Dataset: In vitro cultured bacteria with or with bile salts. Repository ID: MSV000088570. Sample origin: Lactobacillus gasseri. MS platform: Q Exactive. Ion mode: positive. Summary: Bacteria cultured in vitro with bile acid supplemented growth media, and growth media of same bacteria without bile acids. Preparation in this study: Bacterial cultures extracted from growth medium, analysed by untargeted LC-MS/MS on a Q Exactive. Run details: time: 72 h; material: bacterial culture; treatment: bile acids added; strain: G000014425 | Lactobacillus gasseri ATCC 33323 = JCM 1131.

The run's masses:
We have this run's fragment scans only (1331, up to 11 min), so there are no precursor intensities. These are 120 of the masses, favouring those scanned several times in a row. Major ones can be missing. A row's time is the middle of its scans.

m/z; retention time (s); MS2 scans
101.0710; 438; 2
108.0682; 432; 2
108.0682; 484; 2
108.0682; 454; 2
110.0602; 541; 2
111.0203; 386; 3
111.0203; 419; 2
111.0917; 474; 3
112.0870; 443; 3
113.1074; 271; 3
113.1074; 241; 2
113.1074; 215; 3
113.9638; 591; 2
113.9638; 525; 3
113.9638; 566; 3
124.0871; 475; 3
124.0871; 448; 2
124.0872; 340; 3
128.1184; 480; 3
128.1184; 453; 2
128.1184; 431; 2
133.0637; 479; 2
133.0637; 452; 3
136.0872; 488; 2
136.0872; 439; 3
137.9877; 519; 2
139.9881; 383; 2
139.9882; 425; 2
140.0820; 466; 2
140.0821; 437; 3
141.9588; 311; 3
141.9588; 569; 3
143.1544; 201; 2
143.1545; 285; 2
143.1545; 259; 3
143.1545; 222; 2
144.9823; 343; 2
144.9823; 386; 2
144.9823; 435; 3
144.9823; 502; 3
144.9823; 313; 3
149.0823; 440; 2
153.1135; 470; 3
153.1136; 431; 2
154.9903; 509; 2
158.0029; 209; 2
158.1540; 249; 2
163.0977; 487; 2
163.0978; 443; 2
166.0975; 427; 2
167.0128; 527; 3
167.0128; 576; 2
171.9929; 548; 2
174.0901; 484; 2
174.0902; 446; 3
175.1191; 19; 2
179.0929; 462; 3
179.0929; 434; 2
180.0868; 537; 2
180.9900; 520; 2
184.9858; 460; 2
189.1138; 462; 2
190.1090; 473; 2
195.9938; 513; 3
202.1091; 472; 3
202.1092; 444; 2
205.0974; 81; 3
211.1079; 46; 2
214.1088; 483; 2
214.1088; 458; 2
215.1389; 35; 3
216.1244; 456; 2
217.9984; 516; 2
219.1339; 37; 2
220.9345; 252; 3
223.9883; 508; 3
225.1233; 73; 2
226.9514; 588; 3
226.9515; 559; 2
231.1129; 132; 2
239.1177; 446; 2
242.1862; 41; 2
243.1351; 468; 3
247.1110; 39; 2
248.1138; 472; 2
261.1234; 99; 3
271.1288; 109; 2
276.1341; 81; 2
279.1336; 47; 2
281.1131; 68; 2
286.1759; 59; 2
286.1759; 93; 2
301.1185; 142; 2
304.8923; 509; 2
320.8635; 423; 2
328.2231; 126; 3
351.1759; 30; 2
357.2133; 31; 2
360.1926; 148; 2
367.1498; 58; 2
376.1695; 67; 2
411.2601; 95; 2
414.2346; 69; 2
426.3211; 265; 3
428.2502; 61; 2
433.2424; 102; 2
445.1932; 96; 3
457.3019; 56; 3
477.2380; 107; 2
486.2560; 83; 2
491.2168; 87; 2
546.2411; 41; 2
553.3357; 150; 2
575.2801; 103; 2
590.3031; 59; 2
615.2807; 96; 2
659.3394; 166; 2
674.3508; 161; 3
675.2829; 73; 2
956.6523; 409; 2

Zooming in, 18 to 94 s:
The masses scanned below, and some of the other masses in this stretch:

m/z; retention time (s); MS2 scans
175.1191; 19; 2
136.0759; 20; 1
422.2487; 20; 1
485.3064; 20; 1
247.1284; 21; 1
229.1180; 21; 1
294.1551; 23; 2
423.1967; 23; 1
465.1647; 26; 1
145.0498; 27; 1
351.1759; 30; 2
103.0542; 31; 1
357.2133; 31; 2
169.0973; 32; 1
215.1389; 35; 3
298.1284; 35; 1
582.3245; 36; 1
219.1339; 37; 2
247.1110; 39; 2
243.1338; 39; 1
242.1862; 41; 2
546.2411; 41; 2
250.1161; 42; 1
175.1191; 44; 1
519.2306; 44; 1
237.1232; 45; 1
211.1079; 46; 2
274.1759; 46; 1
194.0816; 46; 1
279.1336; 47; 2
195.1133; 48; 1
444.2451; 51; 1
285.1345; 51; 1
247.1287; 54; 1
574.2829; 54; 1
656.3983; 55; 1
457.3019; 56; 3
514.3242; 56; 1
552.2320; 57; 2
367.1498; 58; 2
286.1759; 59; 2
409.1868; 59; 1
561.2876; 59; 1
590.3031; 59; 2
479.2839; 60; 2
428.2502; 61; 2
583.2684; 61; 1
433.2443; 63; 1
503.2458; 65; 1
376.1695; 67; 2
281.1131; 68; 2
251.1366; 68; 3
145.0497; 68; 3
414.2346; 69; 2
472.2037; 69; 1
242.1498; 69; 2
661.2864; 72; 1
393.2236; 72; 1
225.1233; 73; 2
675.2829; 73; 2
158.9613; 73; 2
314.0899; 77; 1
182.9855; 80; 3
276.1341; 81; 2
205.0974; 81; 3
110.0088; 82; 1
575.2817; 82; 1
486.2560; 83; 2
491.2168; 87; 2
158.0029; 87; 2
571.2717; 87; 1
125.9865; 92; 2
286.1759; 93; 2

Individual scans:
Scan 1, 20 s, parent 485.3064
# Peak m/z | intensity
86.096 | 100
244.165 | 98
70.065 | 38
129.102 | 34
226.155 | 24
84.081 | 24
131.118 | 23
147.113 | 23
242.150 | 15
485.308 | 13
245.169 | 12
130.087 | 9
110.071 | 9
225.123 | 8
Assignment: Ion C22H41N6O6+, likely [M+H]+ of C22H40N6O6; structure open.
Annotated peaks: 70.065 C4H8N+; 84.081 C5H10N+; 86.096 C5H12N+; 110.071 C5H8N3+; 129.102 C6H13N2O+; 130.087 C6H12NO2+; 131.118 C6H15N2O+; 147.113 C6H15N2O2+; 225.123 C11H17N2O3+; 226.155 C11H20N3O2+; 242.150 C11H20N3O3+; 244.165 C11H22N3O3+; 485.308 C22H41N6O6+ (precursor)
Candidates for C22H40N6O6 [M+H]+, with the chance of each: CCC(C)C(N)C(=O)NC(CCC(N)=O)C(=O)N1CCCC1C(=O)NC(CCCCN)C(=O)O (in silico), p=7%; CC(C)CC(N)C(=O)NC(CCC(N)=O)C(=O)N1CCCC1C(=O)NC(CCCCN)C(=O)O (in silico), p=5%; other, p=88%

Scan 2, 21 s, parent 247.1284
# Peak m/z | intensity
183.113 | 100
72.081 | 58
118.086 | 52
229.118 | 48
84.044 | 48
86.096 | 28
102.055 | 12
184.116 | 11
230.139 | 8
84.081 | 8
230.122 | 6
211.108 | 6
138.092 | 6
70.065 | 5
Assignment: [M+H]+ of C10H18N2O5; a weak lead is H-glu-val-oh, CC(C)C(NC(=O)C(N)CCC(=O)O)C(=O)O or something close to it.
Annotated peaks: 70.065 C4H8N+; 72.081 C4H10N+; 84.044 C4H6NO+; 84.081 C5H10N+; 86.096 C5H12N+; 102.055 C4H8NO2+; 118.086 C5H12NO2+; 138.092 C8H12NO+; 183.113 C9H15N2O2+ (loss of CH2O2 + H2O); 211.108 C10H15N2O3+ (loss of 2 H2O); 229.118 C10H17N2O4+ (loss of H2O)

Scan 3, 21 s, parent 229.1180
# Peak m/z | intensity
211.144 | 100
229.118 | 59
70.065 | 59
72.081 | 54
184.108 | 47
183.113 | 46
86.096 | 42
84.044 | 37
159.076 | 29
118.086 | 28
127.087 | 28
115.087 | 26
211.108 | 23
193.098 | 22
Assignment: Appears at about the same time as scan 2, and together they fit one molecule, C10H18N2O5, as [M+H]+ there and [M+H-H2O]+ here. That would make the ion C10H17N2O4+.
Annotated peaks: 70.065 C4H8N+; 72.081 C4H10N+; 84.044 C4H6NO+; 86.096 C5H12N+; 115.087 C5H11N2O+; 118.086 C5H12NO2+; 127.087 C6H11N2O+; 159.076 C6H11N2O3+ (loss of C4H6O); 183.113 C9H15N2O2+ (loss of CH2O2); 193.098 C10H13N2O2+ (loss of 2 H2O); 211.108 C10H15N2O3+ (loss of H2O); 229.118 C10H17N2O4+ (precursor)

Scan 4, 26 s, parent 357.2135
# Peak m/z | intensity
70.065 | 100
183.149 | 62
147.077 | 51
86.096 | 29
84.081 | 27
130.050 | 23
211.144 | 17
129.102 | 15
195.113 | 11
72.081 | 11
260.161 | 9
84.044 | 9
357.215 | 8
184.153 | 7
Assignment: Ion C16H29N4O5+, likely [M+H]+ of C16H28N4O5; structure open.
Annotated peaks: 70.065 C4H8N+; 72.081 C4H10N+; 84.044 C4H6NO+; 84.081 C5H10N+; 86.096 C5H12N+; 129.102 C6H13N2O+; 130.050 C5H8NO3+; 147.077 C5H11N2O3+; 183.149 C10H19N2O+; 195.113 C10H15N2O2+; 211.144 C11H19N2O2+; 260.161 C11H22N3O4+ (loss of C5H7NO); 357.215 C16H29N4O5+ (precursor)
Candidates for C16H28N4O5 [M+H]+, with the chance of each: Leu-Pro-Gln, CC(C)CC(N)C(=O)N1CCCC1C(=O)NC(CCC(N)=O)C(=O)O, p=24%; Ile-Pro-Gln, CCC(C)C(N)C(=O)N1CCCC1C(=O)NC(CCC(N)=O)C(=O)O, p=15%; other, p=61%

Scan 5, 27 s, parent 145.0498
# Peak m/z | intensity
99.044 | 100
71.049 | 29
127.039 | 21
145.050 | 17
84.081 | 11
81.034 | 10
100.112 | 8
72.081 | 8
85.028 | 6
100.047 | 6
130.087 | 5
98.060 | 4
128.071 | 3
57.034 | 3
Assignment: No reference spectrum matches. No confident formula. Losses from the precursor: H2O to 127.039, CH2O2 to 99.044, CH2O2 + H2O to 81.034, C2H2O3 to 71.049. Small ions: 127.039 C6H7O3+, 99.044 C5H7O2+, 85.028 C4H5O2+, 81.034 C5H5O+, 71.049 C4H7O+.

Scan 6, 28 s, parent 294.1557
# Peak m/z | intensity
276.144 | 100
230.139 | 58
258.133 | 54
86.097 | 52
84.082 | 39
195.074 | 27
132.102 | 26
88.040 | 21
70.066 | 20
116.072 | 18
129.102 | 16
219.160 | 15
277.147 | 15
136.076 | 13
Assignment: Tentative composition C12H24NO7+.
Annotated peaks: 70.066 C4H8N+; 84.082 C5H10N+; 86.097 C5H12N+; 88.040 C3H6NO2+; 116.072 C5H10NO2+; 132.102 C6H14NO2+; 136.076 C8H10NO+; 230.139 C11H20NO4+ (loss of CH2O2 + H2O); 258.133 C12H20NO5+ (loss of 2 H2O); 276.144 C12H22NO6+ (loss of H2O)

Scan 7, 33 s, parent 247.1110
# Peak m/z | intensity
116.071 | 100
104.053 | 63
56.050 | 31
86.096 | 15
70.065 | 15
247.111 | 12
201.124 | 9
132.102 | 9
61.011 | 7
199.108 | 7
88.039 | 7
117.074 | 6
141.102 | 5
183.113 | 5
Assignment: [M+H]+ of C10H18N2O3S; probably Methionylproline, CSCCC(N)C(=O)N1CCCC1C(=O)O or a near isomer. Likely class: Carboxylic acids and derivatives.
Annotated peaks: 56.050 C3H6N+; 61.011 C2H5S+; 70.065 C4H8N+; 86.096 C5H12N+; 88.039 C3H6NO2+; 104.053 C4H10NS+; 116.071 C5H10NO2+; 132.102 C6H14NO2+; 141.102 C7H13N2O+; 183.113 C9H15N2O2+ (loss of CH4OS); 199.108 C9H15N2O3+ (loss of CH4S); 201.124 C9H17N2O3+ (loss of CH2S); 247.111 C10H19N2O3S+ (precursor)

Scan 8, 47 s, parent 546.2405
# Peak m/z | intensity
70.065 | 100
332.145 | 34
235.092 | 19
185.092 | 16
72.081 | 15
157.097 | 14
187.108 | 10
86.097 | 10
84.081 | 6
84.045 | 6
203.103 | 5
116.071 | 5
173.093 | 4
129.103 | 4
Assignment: Ion C22H36N5O11+, likely [M+H]+ of C22H35N5O11; structure open. Likely class: Polypeptides. This scan alone may not settle the call.
Annotated peaks: 70.065 C4H8N+; 72.081 C4H10N+; 84.045 C4H6NO+; 84.081 C5H10N+; 86.097 C5H12N+; 116.071 C5H10NO2+; 129.103 C6H13N2O+; 157.097 C7H13N2O2+; 173.093 C7H13N2O3+; 185.092 C8H13N2O3+; 187.108 C8H15N2O3+; 203.103 C8H15N2O4+; 235.092 C8H15N2O6+; 332.145 C13H22N3O7+
Candidates for C22H35N5O11 [M+H]+, with the chance of each: CC(C)C(NC(=O)C(CCC(=O)O)NC(=O)C(N)CC(=O)O)C(=O)N1CCCC1C(=O)NC(CO)C(=O)O (in silico), p=10%; other, p=90%

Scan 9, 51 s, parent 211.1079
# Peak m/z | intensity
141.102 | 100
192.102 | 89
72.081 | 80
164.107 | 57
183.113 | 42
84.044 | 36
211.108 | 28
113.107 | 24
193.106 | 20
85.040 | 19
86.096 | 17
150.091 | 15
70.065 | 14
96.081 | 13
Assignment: Tentative composition C10H15N2O3+.
Annotated peaks: 70.065 C4H8N+; 72.081 C4H10N+; 84.044 C4H6NO+; 85.040 C3H5N2O+; 86.096 C5H12N+; 96.081 C6H10N+; 113.107 C6H13N2+ (loss of C4H2O3); 141.102 C7H13N2O+ (loss of C3H2O2); 150.091 C9H12NO+ (loss of CH3NO2); 183.113 C9H15N2O2+ (loss of CO); 211.108 C10H15N2O3+ (precursor)

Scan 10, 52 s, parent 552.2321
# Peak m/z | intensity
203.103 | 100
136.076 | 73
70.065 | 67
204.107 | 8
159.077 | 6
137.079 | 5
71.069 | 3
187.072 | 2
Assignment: [M+H]+ of C24H33N5O10; a weak lead is CC(NC(=O)C(N)CC(=O)O)C(=O)NC(Cc1ccc(O)cc1)C(=O)N1CCCC1C(=O)NC(CO)C(=O)O or something close to it. Likely class: Polypeptides.
Annotated peaks: 70.065 C4H8N+; 136.076 C8H10NO+; 159.077 C6H11N2O3+; 203.103 C8H15N2O4+
Candidates for C24H33N5O10 [M+H]+, with the chance of each: CC(NC(=O)C(N)CC(=O)O)C(=O)NC(Cc1ccc(O)cc1)C(=O)N1CCCC1C(=O)NC(CO)C(=O)O, p=24%; NCC(=O)NC(CCC(=O)O)C(=O)NC(Cc1ccc(O)cc1)C(=O)N1CCCC1C(=O)NC(CO)C(=O)O (in silico), p=3%; other, p=73%

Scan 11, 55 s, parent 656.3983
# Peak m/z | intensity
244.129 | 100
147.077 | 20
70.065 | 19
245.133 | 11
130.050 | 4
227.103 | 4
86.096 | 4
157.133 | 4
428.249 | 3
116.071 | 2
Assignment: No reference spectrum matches. Tentative formulas, best first: C30H54N7O9+, score 0.21. Small ions: 147.077 C5H11N2O3+, 70.065 C4H8N+.

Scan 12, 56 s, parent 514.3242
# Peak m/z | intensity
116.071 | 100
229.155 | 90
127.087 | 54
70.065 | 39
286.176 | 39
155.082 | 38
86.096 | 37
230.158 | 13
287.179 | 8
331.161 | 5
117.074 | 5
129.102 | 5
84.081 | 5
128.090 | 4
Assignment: Ion C24H44N5O7+, likely [M+H]+ of C24H43N5O7; structure open.
Annotated peaks: 70.065 C4H8N+; 84.081 C5H10N+; 86.096 C5H12N+; 116.071 C5H10NO2+; 127.087 C6H11N2O+; 129.102 C6H13N2O+; 155.082 C7H11N2O2+; 229.155 C11H21N2O3+; 286.176 C13H24N3O4+; 331.161 C13H23N4O6+

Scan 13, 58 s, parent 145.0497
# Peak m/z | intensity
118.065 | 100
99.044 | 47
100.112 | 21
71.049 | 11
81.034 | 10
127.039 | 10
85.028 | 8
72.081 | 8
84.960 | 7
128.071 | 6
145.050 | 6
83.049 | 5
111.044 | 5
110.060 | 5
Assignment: The ion is C6H9O4+. Some main peaks are unassigned, so the spectrum may be mixed.

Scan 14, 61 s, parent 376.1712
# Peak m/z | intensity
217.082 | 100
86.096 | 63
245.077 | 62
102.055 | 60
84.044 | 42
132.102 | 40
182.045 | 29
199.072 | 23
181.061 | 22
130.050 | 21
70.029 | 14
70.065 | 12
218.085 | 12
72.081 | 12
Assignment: Ion C15H26N3O8+, likely [M+H]+ of C15H25N3O8; structure open.
Annotated peaks: 70.029 C3H4NO+; 70.065 C4H8N+; 72.081 C4H10N+; 84.044 C4H6NO+; 86.096 C5H12N+; 102.055 C4H8NO2+; 130.050 C5H8NO3+; 132.102 C6H14NO2+; 181.061 C8H9N2O3+; 182.045 C8H8NO4+; 199.072 C8H11N2O4+; 217.082 C8H13N2O5+; 245.077 C9H13N2O6+
Candidates for C15H25N3O8 [M+H]+, with the chance of each: Asp-Glu-Ile, CCC(C)C(NC(=O)C(CCC(=O)O)NC(=O)C(N)CC(=O)O)C(=O)O, p=9%; Asp-Glu-Leu, CC(C)CC(NC(=O)C(CCC(=O)O)NC(=O)C(N)CC(=O)O)C(=O)O, p=8%; other, p=83%

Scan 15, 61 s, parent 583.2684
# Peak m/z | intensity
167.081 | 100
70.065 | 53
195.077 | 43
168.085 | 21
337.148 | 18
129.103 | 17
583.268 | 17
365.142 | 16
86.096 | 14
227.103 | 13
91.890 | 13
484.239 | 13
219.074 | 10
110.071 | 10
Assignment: Ion C23H40N6NaO10+, likely [M+Na]+ of C23H40N6O10; structure open. Likely class: Carboxylic acids and derivatives. This ion alone may not settle the call.
Annotated peaks: 70.065 C4H8N+; 86.096 C5H12N+; 110.071 C5H8N3+; 129.103 C6H13N2O+; 167.081 C8H11N2O2+; 195.077 C9H11N2O3+; 219.074 C9H12N2NaO3+; 227.103 C10H15N2O4+; 583.268 C23H40N6NaO10+ (precursor)

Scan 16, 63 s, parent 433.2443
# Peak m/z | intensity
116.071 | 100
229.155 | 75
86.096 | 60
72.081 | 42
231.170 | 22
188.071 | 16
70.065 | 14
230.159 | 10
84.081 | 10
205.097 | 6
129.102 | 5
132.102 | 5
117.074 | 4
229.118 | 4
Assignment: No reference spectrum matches. Tentative formulas, best first: C22H33N4O5+, score 0.43. Small ions: 116.071 C5H10NO2+, 86.096 C5H12N+, 84.081 C5H10N+, 72.081 C4H10N+, 70.065 C4H8N+.

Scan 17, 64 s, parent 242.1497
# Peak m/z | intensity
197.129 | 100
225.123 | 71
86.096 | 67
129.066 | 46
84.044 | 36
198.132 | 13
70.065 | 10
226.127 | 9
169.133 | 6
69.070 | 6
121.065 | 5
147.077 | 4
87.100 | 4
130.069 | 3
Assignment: [M+H]+ of C11H19N3O3; a weak lead is CC(C)CC1NC(=O)C(CCC(N)=O)NC1=O or something close to it. Likely class: Carboxylic acids and derivatives.
Annotated peaks: 69.070 C5H9+; 70.065 C4H8N+; 84.044 C4H6NO+; 86.096 C5H12N+; 121.065 C8H9O+; 129.066 C5H9N2O2+; 147.077 C5H11N2O3+ (loss of C6H9N); 169.133 C9H17N2O+ (loss of C2H3NO2); 197.129 C10H17N2O2+ (loss of CH3NO); 225.123 C11H17N2O3+ (loss of NH3)

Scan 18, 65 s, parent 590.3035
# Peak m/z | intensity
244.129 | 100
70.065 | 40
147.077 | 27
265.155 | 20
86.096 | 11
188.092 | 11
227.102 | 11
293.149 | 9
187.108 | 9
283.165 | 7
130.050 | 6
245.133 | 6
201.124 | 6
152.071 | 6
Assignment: Ion C25H44N5O11+, likely [M+H]+ of C25H43N5O11; structure open.
Annotated peaks: 70.065 C4H8N+; 86.096 C5H12N+; 130.050 C5H8NO3+; 147.077 C5H11N2O3+; 152.071 C8H10NO2+; 187.108 C8H15N2O3+; 188.092 C8H14NO4+; 201.124 C9H17N2O3+; 227.102 C10H15N2O4+; 244.129 C10H18N3O4+; 265.155 C14H21N2O3+; 283.165 C14H23N2O4+; 293.149 C15H21N2O4+

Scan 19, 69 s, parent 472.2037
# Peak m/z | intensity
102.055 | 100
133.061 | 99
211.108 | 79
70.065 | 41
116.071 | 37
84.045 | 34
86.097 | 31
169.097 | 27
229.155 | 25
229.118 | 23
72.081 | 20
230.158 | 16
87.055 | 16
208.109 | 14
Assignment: Tentative composition C19H30N5O9+.
Annotated peaks: 70.065 C4H8N+; 72.081 C4H10N+; 84.045 C4H6NO+; 86.097 C5H12N+; 87.055 C3H7N2O+; 102.055 C4H8NO2+; 116.071 C5H10NO2+; 133.061 C4H9N2O3+; 169.097 C8H13N2O2+; 208.109 C10H14N3O2+; 211.108 C10H15N2O3+; 229.118 C10H17N2O4+; 229.155 C11H21N2O3+

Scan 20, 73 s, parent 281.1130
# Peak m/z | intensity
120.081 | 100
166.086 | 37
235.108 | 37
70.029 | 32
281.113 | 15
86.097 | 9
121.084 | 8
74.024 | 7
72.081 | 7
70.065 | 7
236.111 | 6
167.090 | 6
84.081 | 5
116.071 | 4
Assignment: [M+H]+ of C13H16N2O5; best candidate, uncertain: beta-aspartyl-phenylalanine, NC(CC(=O)NC(Cc1ccccc1)C(=O)O)C(=O)O.
Annotated peaks: 70.029 C3H4NO+; 70.065 C4H8N+; 72.081 C4H10N+; 74.024 C2H4NO2+; 84.081 C5H10N+; 86.097 C5H12N+; 116.071 C5H10NO2+; 120.081 C8H10N+; 166.086 C9H12NO2+; 235.108 C12H15N2O3+ (loss of CH2O2); 281.113 C13H17N2O5+ (precursor)
Candidates for C13H16N2O5 [M+H]+, with the chance of each: beta-aspartyl-phenylalanine, NC(CC(=O)NC(Cc1ccccc1)C(=O)O)C(=O)O, p=61%; Asp-Phe, NC(CC(=O)O)C(=O)NC(Cc1ccccc1)C(=O)O, p=5%; other, p=34%

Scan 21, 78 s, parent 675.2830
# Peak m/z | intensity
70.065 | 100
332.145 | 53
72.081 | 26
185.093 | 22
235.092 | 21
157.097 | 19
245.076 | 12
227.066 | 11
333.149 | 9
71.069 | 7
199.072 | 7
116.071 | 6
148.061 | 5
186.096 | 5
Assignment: Ion C27H43N6O14+, likely [M+H]+ of C27H42N6O14; structure open.
Annotated peaks: 70.065 C4H8N+; 72.081 C4H10N+; 116.071 C5H10NO2+; 148.061 C5H10NO4+; 157.097 C7H13N2O2+; 185.093 C8H13N2O3+; 199.072 C8H11N2O4+; 227.066 C9H11N2O5+; 235.092 C8H15N2O6+; 245.076 C9H13N2O6+; 332.145 C13H22N3O7+
Candidates for C27H42N6O14 [M+H]+, with the chance of each: CC(C)C(NC(=O)C(CC(=O)O)NC(=O)C(N)CCC(=O)O)C(=O)N1CCCC1C(=O)NC(CO)C(=O)NC(CCC(=O)O)C(=O)O (in silico), p=10%; other, p=90%

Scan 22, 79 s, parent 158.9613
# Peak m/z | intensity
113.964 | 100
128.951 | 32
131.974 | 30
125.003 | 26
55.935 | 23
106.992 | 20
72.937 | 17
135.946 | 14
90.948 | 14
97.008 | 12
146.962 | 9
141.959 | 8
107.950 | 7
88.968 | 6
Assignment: Likely salt cluster ion.

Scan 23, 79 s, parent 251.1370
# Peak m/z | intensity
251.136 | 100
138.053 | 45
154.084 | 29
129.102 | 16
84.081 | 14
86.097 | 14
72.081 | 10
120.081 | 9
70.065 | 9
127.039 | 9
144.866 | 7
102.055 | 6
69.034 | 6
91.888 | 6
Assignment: Ion C11H20N2NaO3+, likely [M+Na]+ of C11H20N2O3; structure open. This scan alone may not settle the call.
Annotated peaks: 69.034 C4H5O+; 70.065 C4H8N+; 72.081 C4H10N+; 84.081 C5H10N+; 86.097 C5H12N+; 102.055 C4H8NO2+; 120.081 C8H10N+; 127.039 C6H7O3+; 129.102 C6H13N2O+; 138.053 C5H9NNaO2+; 154.084 C6H13NNaO2+ (loss of C5H7NO); 251.136 C11H20N2NaO3+ (precursor)
Candidates for C11H20N2O3 [M+Na]+, with the chance of each: Leucylproline, CC(C)CC(N)C(=O)N1CCCC1C(=O)O, p=11%; Pro-ile, CCC(C)C(NC(=O)C1CCCN1)C(=O)O, p=3%; H-Ile-Pro-OH, CCC(C)C(N)C(=O)N1CCCC1C(=O)O, p=3%; other, p=83%

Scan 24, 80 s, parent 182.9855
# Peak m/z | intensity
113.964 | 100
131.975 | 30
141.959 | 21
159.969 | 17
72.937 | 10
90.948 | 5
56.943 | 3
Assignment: Likely inorganic or metal-containing ion.

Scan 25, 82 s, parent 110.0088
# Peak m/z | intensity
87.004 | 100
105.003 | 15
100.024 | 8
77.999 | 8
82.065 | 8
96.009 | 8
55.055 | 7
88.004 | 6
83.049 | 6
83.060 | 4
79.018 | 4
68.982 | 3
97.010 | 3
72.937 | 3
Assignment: Likely magnesium adduct ion: MgC3H4NO2+.

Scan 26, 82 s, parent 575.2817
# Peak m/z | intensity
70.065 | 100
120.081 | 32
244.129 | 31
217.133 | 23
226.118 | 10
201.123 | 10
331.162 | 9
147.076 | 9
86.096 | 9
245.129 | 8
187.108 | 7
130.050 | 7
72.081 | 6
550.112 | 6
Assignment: [M+H]+ of C27H38N6O8; a weak lead is NC(=O)CCC(NC(=O)C1CCCN1C(=O)C1CCCN1C(=O)C(N)Cc1ccccc1)C(=O)NC(CO)C(=O)O or something close to it. Likely class: Polypeptides.
Annotated peaks: 70.065 C4H8N+; 72.081 C4H10N+; 86.096 C5H12N+; 120.081 C8H10N+; 130.050 C5H8NO3+; 147.076 C5H11N2O3+; 187.108 C8H15N2O3+; 201.123 C9H17N2O3+; 217.133 C13H17N2O+; 226.118 C10H16N3O3+; 244.129 C10H18N3O4+; 245.129 C14H17N2O2+; 331.162 C13H23N4O6+

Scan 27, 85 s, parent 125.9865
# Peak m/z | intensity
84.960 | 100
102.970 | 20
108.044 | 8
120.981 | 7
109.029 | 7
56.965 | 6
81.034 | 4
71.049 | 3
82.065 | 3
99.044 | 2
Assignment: Likely calcium adduct ion: CaC3H4NO2+.

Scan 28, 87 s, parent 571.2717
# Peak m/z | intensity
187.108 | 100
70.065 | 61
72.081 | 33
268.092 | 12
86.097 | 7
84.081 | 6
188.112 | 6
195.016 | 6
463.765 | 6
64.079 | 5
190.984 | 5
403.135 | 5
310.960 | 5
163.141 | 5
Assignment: Tentative composition C24H39N6O10+.
Annotated peaks: 70.065 C4H8N+; 72.081 C4H10N+; 84.081 C5H10N+; 86.097 C5H12N+; 187.108 C8H15N2O3+; 268.092 C11H14N3O5+; 403.135 C16H23N2O10+

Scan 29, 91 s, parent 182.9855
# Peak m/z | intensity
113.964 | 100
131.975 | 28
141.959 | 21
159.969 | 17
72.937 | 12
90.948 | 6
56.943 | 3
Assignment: Likely inorganic or metal-containing ion.

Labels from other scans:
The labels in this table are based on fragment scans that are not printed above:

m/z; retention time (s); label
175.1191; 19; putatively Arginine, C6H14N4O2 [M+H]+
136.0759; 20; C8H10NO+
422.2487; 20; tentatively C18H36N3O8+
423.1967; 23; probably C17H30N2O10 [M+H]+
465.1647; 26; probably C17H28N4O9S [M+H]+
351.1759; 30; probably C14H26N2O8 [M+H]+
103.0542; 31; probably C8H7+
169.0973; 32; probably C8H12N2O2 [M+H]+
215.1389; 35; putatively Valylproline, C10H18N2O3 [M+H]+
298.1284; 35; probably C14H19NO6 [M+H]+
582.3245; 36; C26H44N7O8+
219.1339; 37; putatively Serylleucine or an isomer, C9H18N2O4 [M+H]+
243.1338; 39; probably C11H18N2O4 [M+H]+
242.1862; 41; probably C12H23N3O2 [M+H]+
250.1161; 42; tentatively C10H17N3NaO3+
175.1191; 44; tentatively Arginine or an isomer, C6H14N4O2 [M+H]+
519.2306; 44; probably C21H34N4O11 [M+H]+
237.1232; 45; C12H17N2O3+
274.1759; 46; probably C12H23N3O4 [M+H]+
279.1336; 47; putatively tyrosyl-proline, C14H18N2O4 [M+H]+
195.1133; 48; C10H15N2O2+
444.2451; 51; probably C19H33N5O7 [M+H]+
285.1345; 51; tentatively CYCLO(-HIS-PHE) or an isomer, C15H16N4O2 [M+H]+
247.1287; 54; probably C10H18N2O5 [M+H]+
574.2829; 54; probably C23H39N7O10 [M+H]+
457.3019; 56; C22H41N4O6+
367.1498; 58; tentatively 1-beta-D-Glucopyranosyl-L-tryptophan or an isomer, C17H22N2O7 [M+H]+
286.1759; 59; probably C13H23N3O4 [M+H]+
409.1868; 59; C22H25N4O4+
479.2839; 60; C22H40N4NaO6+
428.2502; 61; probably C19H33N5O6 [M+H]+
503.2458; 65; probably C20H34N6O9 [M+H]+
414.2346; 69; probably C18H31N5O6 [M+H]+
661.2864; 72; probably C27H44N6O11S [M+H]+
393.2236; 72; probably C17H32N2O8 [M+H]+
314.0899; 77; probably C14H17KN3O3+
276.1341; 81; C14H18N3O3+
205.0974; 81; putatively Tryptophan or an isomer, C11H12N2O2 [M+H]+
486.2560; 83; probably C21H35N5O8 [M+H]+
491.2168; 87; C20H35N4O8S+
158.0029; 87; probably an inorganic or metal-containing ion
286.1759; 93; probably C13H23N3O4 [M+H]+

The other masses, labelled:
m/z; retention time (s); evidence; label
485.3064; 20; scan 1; probably C22H40N6O6 [M+H]+
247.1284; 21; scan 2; tentatively H-glu-val-oh or an isomer, C10H18N2O5 [M+H]+
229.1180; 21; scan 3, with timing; probably [M+H-H2O]+ of the molecule that gives 247.1284 (tentatively H-glu-val-oh or an isomer)
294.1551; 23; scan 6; tentatively C12H24NO7+
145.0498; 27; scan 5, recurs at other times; no label (perhaps background, or a peak's tail)
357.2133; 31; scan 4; probably C16H28N4O5 [M+H]+
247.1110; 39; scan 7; likely Methionylproline or an isomer, C10H18N2O3S [M+H]+
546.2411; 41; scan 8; probably C22H35N5O11 [M+H]+
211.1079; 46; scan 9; tentatively C10H15N2O3+
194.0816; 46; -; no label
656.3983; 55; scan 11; no label
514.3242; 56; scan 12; probably C24H43N5O7 [M+H]+
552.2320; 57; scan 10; tentatively CC(NC(=O)C(N)CC(=O)O)C(=O)NC(Cc1ccc(O)cc1)C(=O)N1CCCC1C(=O)NC(CO)C(=O)O or an isomer, C24H33N5O10 [M+H]+
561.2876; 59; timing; probably [M+H]+ of the molecule that gives 583.2684 (C23H40N6O10)
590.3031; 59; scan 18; probably C25H43N5O11 [M+H]+
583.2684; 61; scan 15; probably C23H40N6O10 [M+Na]+
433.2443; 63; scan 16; no label
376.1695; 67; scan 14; probably C15H25N3O8 [M+H]+
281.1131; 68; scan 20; tentatively beta-aspartyl-phenylalanine, C13H16N2O5 [M+H]+
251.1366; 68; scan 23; probably C11H20N2O3 [M+Na]+
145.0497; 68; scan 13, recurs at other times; probably C6H9O4+ (the spectrum may be mixed) (perhaps background, or a peak's tail)
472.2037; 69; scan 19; tentatively C19H30N5O9+
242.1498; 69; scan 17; tentatively CC(C)CC1NC(=O)C(CCC(N)=O)NC1=O or an isomer, C11H19N3O3 [M+H]+
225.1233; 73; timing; probably [M+H-NH3]+ of the molecule that gives 242.1498 (tentatively CC(C)CC1NC(=O)C(CCC(N)=O)NC1=O or an isomer)
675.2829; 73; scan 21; probably C27H42N6O14 [M+H]+
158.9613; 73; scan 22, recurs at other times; probably a salt cluster ion (perhaps background, or a peak's tail)
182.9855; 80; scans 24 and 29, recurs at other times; probably an inorganic or metal-containing ion (perhaps background, or a peak's tail)
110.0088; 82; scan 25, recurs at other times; probably a magnesium adduct ion (perhaps background, or a peak's tail)
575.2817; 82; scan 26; tentatively NC(=O)CCC(NC(=O)C1CCCN1C(=O)C1CCCN1C(=O)C(N)Cc1ccccc1)C(=O)NC(CO)C(=O)O or an isomer, C27H38N6O8 [M+H]+
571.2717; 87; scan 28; tentatively C24H39N6O10+
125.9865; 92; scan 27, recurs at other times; probably a calcium adduct ion (perhaps background, or a peak's tail)

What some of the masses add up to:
- At 21 s, 2 masses probably come from one molecule, tentatively H-glu-val-oh or an isomer (C10H18N2O5): 247.1284 [M+H]+ and 229.1180 [M+H-H2O]+.
- At 61 s, 2 masses probably come from one molecule, C23H40N6O10: 583.2684 [M+Na]+ and 561.2876 [M+H]+.
- At 69 s, 2 masses probably come from one molecule, tentatively CC(C)CC1NC(=O)C(CCC(N)=O)NC1=O or an isomer (C11H19N3O3): 242.1498 [M+H]+ and 225.1233 [M+H-NH3]+.